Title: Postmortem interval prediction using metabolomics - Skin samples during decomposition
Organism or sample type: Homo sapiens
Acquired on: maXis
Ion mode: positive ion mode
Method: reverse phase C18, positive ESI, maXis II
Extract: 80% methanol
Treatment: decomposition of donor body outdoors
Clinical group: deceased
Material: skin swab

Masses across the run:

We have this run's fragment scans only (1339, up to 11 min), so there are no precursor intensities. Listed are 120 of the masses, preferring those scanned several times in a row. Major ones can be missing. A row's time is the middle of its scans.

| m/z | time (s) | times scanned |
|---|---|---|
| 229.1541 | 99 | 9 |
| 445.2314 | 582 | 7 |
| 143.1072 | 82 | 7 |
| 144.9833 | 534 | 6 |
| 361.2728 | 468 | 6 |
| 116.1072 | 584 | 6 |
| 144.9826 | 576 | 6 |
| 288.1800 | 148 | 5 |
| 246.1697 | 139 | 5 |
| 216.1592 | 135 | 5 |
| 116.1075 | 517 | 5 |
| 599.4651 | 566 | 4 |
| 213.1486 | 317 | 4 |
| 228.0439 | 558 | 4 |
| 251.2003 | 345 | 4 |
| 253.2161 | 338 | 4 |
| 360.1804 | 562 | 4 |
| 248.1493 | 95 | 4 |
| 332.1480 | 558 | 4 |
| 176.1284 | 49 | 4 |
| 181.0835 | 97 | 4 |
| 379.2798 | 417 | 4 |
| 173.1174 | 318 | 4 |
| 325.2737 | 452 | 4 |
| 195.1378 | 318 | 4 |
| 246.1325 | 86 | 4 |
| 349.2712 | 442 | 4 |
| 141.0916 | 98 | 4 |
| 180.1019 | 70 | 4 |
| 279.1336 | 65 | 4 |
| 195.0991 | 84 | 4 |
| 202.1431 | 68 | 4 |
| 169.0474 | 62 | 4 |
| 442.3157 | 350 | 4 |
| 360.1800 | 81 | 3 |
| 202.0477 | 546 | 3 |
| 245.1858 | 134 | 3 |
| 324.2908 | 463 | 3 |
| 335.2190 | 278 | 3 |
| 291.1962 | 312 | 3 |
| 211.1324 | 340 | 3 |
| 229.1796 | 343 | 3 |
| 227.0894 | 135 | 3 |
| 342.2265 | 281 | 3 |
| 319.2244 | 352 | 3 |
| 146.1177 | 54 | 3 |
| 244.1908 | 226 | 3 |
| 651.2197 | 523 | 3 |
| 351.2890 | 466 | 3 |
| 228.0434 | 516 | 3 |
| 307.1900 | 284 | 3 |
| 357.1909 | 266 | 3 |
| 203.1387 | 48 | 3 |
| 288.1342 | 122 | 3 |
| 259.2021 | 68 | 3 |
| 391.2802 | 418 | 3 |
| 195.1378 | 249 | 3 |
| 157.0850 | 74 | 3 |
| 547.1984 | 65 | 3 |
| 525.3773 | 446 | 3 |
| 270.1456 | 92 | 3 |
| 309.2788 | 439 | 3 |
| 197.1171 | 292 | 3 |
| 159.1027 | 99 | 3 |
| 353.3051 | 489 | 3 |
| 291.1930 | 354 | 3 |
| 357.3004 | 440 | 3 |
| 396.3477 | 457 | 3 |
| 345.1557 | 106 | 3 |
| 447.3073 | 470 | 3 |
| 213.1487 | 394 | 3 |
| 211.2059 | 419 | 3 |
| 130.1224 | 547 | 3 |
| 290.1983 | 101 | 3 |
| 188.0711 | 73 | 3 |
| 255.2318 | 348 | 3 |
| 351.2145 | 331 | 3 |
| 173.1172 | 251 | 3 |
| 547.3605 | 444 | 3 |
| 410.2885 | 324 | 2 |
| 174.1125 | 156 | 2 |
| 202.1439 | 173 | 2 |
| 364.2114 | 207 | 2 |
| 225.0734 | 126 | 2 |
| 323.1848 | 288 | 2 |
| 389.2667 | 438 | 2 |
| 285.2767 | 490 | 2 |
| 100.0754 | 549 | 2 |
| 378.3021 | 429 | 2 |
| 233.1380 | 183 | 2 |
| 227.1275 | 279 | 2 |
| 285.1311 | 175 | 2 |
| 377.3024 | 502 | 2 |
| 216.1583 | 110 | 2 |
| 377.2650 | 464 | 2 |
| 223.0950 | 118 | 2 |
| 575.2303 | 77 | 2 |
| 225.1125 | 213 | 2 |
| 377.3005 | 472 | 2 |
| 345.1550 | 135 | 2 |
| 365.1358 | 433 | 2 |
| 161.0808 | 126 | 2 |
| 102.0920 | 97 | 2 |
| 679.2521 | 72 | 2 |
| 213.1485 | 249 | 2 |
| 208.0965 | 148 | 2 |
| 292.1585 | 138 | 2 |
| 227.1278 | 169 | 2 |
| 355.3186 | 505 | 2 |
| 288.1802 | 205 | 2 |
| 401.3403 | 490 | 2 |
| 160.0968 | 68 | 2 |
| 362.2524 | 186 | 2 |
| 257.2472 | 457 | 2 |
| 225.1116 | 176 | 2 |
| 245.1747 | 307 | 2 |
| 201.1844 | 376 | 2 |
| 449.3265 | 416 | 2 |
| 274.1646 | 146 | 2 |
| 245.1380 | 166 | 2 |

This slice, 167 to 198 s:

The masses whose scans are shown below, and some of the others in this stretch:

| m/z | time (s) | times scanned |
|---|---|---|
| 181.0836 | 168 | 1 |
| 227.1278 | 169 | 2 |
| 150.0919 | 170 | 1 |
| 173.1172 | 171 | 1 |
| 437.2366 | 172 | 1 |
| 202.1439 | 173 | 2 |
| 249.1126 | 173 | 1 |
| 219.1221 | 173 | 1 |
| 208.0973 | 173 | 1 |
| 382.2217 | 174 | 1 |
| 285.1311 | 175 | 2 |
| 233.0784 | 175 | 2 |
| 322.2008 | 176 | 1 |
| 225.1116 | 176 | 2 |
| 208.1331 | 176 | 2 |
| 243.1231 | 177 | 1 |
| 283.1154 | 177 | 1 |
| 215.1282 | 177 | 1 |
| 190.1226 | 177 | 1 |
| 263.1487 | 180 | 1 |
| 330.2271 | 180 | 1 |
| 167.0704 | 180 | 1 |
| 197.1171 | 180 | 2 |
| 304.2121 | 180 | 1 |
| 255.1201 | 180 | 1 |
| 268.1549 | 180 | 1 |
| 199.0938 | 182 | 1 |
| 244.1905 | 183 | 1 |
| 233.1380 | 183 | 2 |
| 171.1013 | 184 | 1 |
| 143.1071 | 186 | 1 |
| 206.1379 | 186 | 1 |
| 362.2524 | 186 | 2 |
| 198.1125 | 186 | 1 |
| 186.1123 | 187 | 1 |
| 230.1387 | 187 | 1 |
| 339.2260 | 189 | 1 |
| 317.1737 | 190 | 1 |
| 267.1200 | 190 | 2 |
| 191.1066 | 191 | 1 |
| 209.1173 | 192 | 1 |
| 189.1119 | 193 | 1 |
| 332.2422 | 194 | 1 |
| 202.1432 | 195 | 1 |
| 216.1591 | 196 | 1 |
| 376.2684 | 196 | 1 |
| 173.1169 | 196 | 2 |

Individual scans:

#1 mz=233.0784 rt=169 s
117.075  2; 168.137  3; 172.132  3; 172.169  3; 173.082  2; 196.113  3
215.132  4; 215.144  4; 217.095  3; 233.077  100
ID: Best ion formula, uncertain: C11H14NaO4+. This ion alone may not settle the call.

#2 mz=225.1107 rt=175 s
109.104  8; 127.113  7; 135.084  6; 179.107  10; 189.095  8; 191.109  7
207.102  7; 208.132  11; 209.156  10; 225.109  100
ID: Precursor loses H2O to 207.102, CH2O2 to 179.107.

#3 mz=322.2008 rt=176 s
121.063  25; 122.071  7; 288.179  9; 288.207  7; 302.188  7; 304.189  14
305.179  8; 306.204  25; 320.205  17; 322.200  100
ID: Best ion formula, uncertain: C18H28NO4+.

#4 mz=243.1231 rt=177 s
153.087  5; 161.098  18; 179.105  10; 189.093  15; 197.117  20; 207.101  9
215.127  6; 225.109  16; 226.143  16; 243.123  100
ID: Best ion formula, uncertain: C12H19O5+. This scan alone may not settle the call.

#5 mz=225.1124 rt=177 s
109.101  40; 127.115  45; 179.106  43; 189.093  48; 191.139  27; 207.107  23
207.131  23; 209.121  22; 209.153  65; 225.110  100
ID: Composition C12H17O4+; not identified further. This scan alone may not settle the call.

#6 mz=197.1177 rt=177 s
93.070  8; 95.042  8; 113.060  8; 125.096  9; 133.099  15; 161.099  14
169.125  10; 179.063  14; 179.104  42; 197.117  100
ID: Precursor loses CO to 169.125.

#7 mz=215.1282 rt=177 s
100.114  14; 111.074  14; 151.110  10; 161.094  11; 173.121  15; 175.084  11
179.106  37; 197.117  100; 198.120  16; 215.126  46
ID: C11H19O4+; most likely C11H18O4 as [M+H]+. No structure assigned. This scan alone may not settle the call. (p = 0.76).
Peaks: m/z 179.106 C11H15O2+ (loss of 2 H2O); m/z 197.117 C11H17O3+ (loss of H2O); m/z 215.126 C11H19O4+ (precursor)

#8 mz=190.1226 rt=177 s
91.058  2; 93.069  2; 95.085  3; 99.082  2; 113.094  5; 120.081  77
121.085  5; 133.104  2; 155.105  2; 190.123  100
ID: Composition C12H16NO+; not identified further. (p = 0.99).
Peaks: m/z 95.085 C7H11+ (loss of C5H5NO); m/z 120.081 C8H10N+ (loss of C4H6O); m/z 190.123 C12H16NO+ (precursor)

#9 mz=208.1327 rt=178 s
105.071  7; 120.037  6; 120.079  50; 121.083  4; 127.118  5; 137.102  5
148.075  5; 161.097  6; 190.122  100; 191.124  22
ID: Composition C12H18NO2+; not identified further. (p = 0.99).
Peaks: m/z 105.071 C8H9+ (loss of C4H9NO2); m/z 120.079 C8H10N+ (loss of C4H8O2); m/z 148.075 C9H10NO+ (loss of C3H8O); m/z 161.097 C11H13O+ (loss of CH5NO); m/z 190.122 C12H16NO+ (loss of H2O)

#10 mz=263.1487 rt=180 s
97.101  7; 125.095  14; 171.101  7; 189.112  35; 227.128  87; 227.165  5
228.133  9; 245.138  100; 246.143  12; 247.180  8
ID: A weak lead: MG 9:1;O2, C12H22O6, [M+H]+. (p = 0.51).
Peaks: m/z 97.101 C7H13+ (loss of C5H10O6); m/z 125.095 C8H13O+ (loss of C4H10O5); m/z 171.101 C9H15O3+ (loss of C3H8O3); m/z 189.112 C9H17O4+ (loss of C3H6O2); m/z 227.128 C12H19O4+ (loss of 2 H2O); m/z 245.138 C12H21O5+ (loss of H2O)

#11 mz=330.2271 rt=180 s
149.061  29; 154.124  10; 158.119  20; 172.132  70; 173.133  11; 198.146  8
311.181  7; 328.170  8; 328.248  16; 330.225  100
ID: Best ion formula, uncertain: C17H32NO5+. (p = 0.54).
Peaks: m/z 149.061 C9H9O2+; m/z 154.124 C9H16NO+ (loss of C8H16O4); m/z 158.119 C8H16NO2+ (loss of C9H16O3); m/z 172.132 C9H18NO2+ (loss of C8H14O3); m/z 330.225 C17H32NO5+ (precursor)

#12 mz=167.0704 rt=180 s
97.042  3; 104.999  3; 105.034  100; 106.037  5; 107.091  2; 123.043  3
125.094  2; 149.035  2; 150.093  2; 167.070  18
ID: [M+H]+ of C9H10O3; best candidate, uncertain: 2-Hydroxyethyl benzoate, O=C(OCCO)c1ccccc1. (p = 0.70).
Peaks: m/z 105.034 C7H5O+ (loss of C2H6O2); m/z 167.070 C9H11O3+ (precursor)
Structure candidates for C9H10O3 [M+H]+, most likely first: 2-Hydroxyethyl benzoate, O=C(OCCO)c1ccccc1 0.70; something else 0.30

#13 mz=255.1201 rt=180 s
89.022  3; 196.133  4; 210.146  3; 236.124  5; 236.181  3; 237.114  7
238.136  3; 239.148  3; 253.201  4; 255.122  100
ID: Composition C11H20NaO5+; not identified further. This ion alone may not settle the call.

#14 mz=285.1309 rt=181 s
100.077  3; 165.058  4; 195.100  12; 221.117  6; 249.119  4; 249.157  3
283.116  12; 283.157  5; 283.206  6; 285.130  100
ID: Elutes with scan 10, and together they fit one molecule, C12H22O6, as [M+H]+ there and [M+Na]+ here. The ion is then C12H22NaO6+.

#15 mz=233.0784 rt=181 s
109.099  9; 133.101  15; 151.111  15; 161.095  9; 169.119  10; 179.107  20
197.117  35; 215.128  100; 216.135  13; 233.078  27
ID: Best ion formula, uncertain: C11H14NaO4+. This ion alone may not settle the call. Much of the strong signal is not assigned to this ion.

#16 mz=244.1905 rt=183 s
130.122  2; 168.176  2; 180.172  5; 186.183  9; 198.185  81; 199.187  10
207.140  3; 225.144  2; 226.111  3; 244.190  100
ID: C13H26NO3+; most likely C13H25NO3 as [M+H]+. No structure assigned. This scan alone may not settle the call. (p = 0.74).
Peaks: m/z 186.183 C11H24NO+ (loss of C2H2O2); m/z 198.185 C12H24NO+ (loss of CH2O2); m/z 244.190 C13H26NO3+ (precursor)

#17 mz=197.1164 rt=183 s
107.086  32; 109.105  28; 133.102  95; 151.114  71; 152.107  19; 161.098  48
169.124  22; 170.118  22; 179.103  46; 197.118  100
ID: Composition C11H17O3+; not identified further. Possibly formed in the source. (p = 1.00).
Peaks: m/z 107.086 C8H11+ (loss of C3H6O3); m/z 133.102 C10H13+ (loss of CH2O2 + H2O); m/z 151.114 C10H15O+ (loss of CH2O2); m/z 161.098 C11H13O+ (loss of 2 H2O); m/z 169.124 C10H17O2+ (loss of CO); m/z 197.118 C11H17O3+ (precursor)

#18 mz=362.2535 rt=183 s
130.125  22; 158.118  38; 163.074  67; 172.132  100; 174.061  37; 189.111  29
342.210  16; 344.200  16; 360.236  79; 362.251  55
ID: Formula candidates: C18H36NO6+, score 0.46.

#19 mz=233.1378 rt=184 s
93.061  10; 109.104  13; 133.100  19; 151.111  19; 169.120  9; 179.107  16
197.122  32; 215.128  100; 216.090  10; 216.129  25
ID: Best ion formula, uncertain: C11H21O5+. This ion alone may not settle the call. (p = 0.86).
Peaks: m/z 133.100 C10H13+; m/z 151.111 C10H15O+; m/z 179.107 C11H15O2+ (loss of 3 H2O); m/z 215.128 C11H19O4+ (loss of H2O)

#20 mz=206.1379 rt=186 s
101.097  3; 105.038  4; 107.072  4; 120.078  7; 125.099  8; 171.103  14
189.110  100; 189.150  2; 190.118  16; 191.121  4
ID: Composition C9H20NO4+; not identified further. This scan alone may not settle the call.

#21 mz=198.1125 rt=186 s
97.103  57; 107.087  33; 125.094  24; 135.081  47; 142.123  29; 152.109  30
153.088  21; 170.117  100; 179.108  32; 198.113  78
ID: Composition C10H16NO3+; not identified further. (p = 0.94).
Peaks: m/z 107.087 C8H11+ (loss of C2H5NO3); m/z 135.081 C9H11O+ (loss of CH5NO2); m/z 142.123 C8H16NO+ (loss of C2O2); m/z 152.109 C9H14NO+ (loss of CH2O2); m/z 170.117 C9H16NO2+ (loss of CO); m/z 198.113 C10H16NO3+ (precursor)

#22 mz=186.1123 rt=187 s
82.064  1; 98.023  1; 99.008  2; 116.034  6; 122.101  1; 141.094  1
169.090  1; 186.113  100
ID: C9H16NO3+; most likely C9H15NO3 as [M+H]+. No structure assigned. (p = 0.78).
Peaks: m/z 82.064 C5H8N+ (loss of C4H8O3); m/z 98.023 C4H4NO2+ (loss of C5H12O); m/z 99.008 C4H3O3+ (loss of C5H13N); m/z 116.034 C4H6NO3+ (loss of C5H10); m/z 186.113 C9H16NO3+ (precursor)
Structure candidates for C9H15NO3 [M+H]+, most likely first: 4-(2-methylbutan-2-ylamino)-4-oxobut-2-enoic acid, CCC(C)(C)NC(=O)C=CC(=O)O 0.10; pentan-2-yl 4-amino-4-oxobut-2-enoate, CCCC(C)OC(=O)C=CC(N)=O 0.03; something else 0.87

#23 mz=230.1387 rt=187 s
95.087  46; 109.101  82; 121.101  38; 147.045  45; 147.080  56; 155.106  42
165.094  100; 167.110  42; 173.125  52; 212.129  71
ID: Best ion formula, uncertain: C11H20NO4+.

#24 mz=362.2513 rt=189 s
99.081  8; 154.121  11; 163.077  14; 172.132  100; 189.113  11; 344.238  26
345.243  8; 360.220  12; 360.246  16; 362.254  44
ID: Formula candidates: C18H36NO6+, score 0.84. If right, neutral C18H35NO6, [M+H]+. Assuming C18H36NO6+: fragment formulas: 189.113 C9H17O4+, 172.132 C9H18NO2+, 154.121 C9H16NO+, 99.081 C6H11O+.

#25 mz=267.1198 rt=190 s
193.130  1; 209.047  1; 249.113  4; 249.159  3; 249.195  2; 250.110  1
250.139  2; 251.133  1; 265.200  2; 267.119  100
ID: Best ion formula, uncertain: C12H20NaO5+. This ion alone may not settle the call.

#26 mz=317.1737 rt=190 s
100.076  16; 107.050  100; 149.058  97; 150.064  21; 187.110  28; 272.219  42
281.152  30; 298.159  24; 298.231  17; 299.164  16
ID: Best ion formula, uncertain: C19H25O4+. (p = 0.57).
Peaks: m/z 107.050 C7H7O+; m/z 149.058 C9H9O2+ (loss of C10H16O2); m/z 187.110 C13H15O+ (loss of C6H10O3); m/z 281.152 C19H21O2+ (loss of 2 H2O); m/z 299.164 C19H23O3+ (loss of H2O)

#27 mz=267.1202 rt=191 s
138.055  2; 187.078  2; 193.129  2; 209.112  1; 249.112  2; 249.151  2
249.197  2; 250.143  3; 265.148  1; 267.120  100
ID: Best ion formula, uncertain: C12H20NaO5+. This ion alone may not settle the call.

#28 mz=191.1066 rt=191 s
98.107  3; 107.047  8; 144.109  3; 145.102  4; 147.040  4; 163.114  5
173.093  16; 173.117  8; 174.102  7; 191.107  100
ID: Best ion formula, uncertain: C12H15O2+.

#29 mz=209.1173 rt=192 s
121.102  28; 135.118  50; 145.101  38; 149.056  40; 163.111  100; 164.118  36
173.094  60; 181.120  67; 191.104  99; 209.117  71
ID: Composition C12H17O3+; not identified further. This scan alone may not settle the call.

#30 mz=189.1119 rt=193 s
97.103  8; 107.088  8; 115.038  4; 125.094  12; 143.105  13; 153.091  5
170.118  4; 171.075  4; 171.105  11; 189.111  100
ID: Composition C9H17O4+; not identified further.

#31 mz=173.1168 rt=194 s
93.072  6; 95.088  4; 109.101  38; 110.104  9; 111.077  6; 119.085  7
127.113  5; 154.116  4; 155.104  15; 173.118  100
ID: C9H17O3+; most likely C9H16O3 as [M+H]+. No structure assigned. This scan alone may not settle the call. (p = 0.89).
Peaks: m/z 109.101 C8H13+ (loss of CH2O2 + H2O); m/z 119.085 C9H11+ (loss of 3 H2O); m/z 127.113 C8H15O+ (loss of CH2O2); m/z 173.118 C9H17O3+ (precursor)
Structure candidates for C9H16O3 [M+H]+, most likely first: Hexacyclonate, O=C(O)CC1(CO)CCCCC1 0.08; 4-hydroxy-3,5-dimethylcyclohexane-1-carboxylic acid, CC1CC(C(=O)O)CC(C)C1O 0.03; something else 0.89

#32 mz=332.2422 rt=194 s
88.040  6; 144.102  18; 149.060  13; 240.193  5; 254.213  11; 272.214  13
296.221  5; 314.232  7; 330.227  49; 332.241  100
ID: Composition C17H34NO5+; not identified further. This scan alone may not settle the call.

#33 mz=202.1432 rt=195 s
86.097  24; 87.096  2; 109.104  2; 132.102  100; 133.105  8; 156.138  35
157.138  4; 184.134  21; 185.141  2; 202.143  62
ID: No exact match. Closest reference: N-acetyl-l-leucine, CC(O)=NC(CC(C)C)C(=O)O ([M+H]+ 174.1125), shifted by +28.0313 (+C2H4). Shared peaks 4, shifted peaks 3. That gives C10H19NO3 ([M+H]+). The link is tentative.
Peaks: m/z 86.097 C5H12N+ (loss of C5H8O3); m/z 132.102 C6H14NO2+ (loss of C4H6O); m/z 156.138 C9H18NO+ (loss of CH2O2); m/z 184.134 C10H18NO2+ (loss of H2O); m/z 202.143 C10H20NO3+ (precursor)

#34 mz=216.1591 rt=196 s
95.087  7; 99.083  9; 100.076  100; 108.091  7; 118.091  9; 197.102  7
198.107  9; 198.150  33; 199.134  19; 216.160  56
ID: C11H22NO3+; most likely C11H21NO3 as [M+H]+. No structure assigned. (p = 0.77).
Peaks: m/z 95.087 C7H11+ (loss of C4H11NO3); m/z 100.076 C5H10NO+ (loss of C6H12O2); m/z 198.150 C11H20NO2+ (loss of H2O); m/z 199.134 C11H19O3+ (loss of NH3); m/z 216.160 C11H22NO3+ (precursor)

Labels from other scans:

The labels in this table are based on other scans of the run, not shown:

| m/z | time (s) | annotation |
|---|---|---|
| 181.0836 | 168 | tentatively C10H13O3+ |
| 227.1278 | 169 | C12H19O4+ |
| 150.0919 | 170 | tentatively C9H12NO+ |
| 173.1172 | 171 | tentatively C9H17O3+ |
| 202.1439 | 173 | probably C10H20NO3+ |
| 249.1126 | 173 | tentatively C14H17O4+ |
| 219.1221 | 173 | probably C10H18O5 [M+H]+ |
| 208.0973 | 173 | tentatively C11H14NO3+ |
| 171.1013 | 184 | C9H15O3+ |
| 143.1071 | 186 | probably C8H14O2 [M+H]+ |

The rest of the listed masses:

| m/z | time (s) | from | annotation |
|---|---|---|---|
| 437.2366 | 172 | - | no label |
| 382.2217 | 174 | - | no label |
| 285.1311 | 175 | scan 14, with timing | probably [M+Na]+ of the molecule that gives 263.1487 (tentatively MG 9:1;O2) |
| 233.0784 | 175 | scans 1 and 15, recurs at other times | tentatively C11H14NaO4+ (perhaps background, or a peak's tail) |
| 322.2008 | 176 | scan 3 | tentatively C18H28NO4+ |
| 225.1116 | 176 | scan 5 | probably C12H17O4+ |
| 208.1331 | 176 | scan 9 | C12H18NO2+ |
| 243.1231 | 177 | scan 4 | tentatively C12H19O5+ |
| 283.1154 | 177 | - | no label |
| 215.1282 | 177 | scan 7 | probably C11H18O4 [M+H]+ |
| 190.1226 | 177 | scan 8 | C12H16NO+ |
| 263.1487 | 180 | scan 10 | tentatively MG 9:1;O2, C12H22O6 [M+H]+ |
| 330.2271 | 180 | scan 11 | tentatively C17H32NO5+ |
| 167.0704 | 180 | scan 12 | tentatively 2-Hydroxyethyl benzoate, C9H10O3 [M+H]+, usually a lab contaminant |
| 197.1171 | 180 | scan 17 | C11H17O3+ |
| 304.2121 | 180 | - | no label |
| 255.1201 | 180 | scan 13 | probably C11H20NaO5+ |
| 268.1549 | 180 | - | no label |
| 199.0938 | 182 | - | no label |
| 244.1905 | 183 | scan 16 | probably C13H25NO3 [M+H]+ |
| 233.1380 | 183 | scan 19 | tentatively C11H21O5+ |
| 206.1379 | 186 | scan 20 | probably C9H20NO4+ |
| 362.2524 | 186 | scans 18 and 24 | no label |
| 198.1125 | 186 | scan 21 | C10H16NO3+ |
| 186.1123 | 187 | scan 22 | probably C9H15NO3 [M+H]+ |
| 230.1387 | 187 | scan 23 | tentatively C11H20NO4+ |
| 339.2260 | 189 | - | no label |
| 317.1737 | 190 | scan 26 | tentatively C19H25O4+ |
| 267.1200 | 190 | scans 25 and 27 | tentatively C12H20NaO5+ |
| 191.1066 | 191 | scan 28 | tentatively C12H15O2+ |
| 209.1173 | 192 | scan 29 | probably C12H17O3+ |
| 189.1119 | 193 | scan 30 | probably C9H17O4+ |
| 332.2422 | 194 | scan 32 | probably C17H34NO5+ |
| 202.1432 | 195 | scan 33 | probably C10H19NO3 [M+H]+ |
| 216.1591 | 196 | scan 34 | probably C11H21NO3 [M+H]+ |
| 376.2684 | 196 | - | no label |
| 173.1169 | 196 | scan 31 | probably C9H16O3 [M+H]+ |

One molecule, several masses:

- At 180 s, 2 masses probably come from one molecule, tentatively MG 9:1;O2 (C12H22O6): 263.1487 [M+H]+ and 285.1311 [M+Na]+.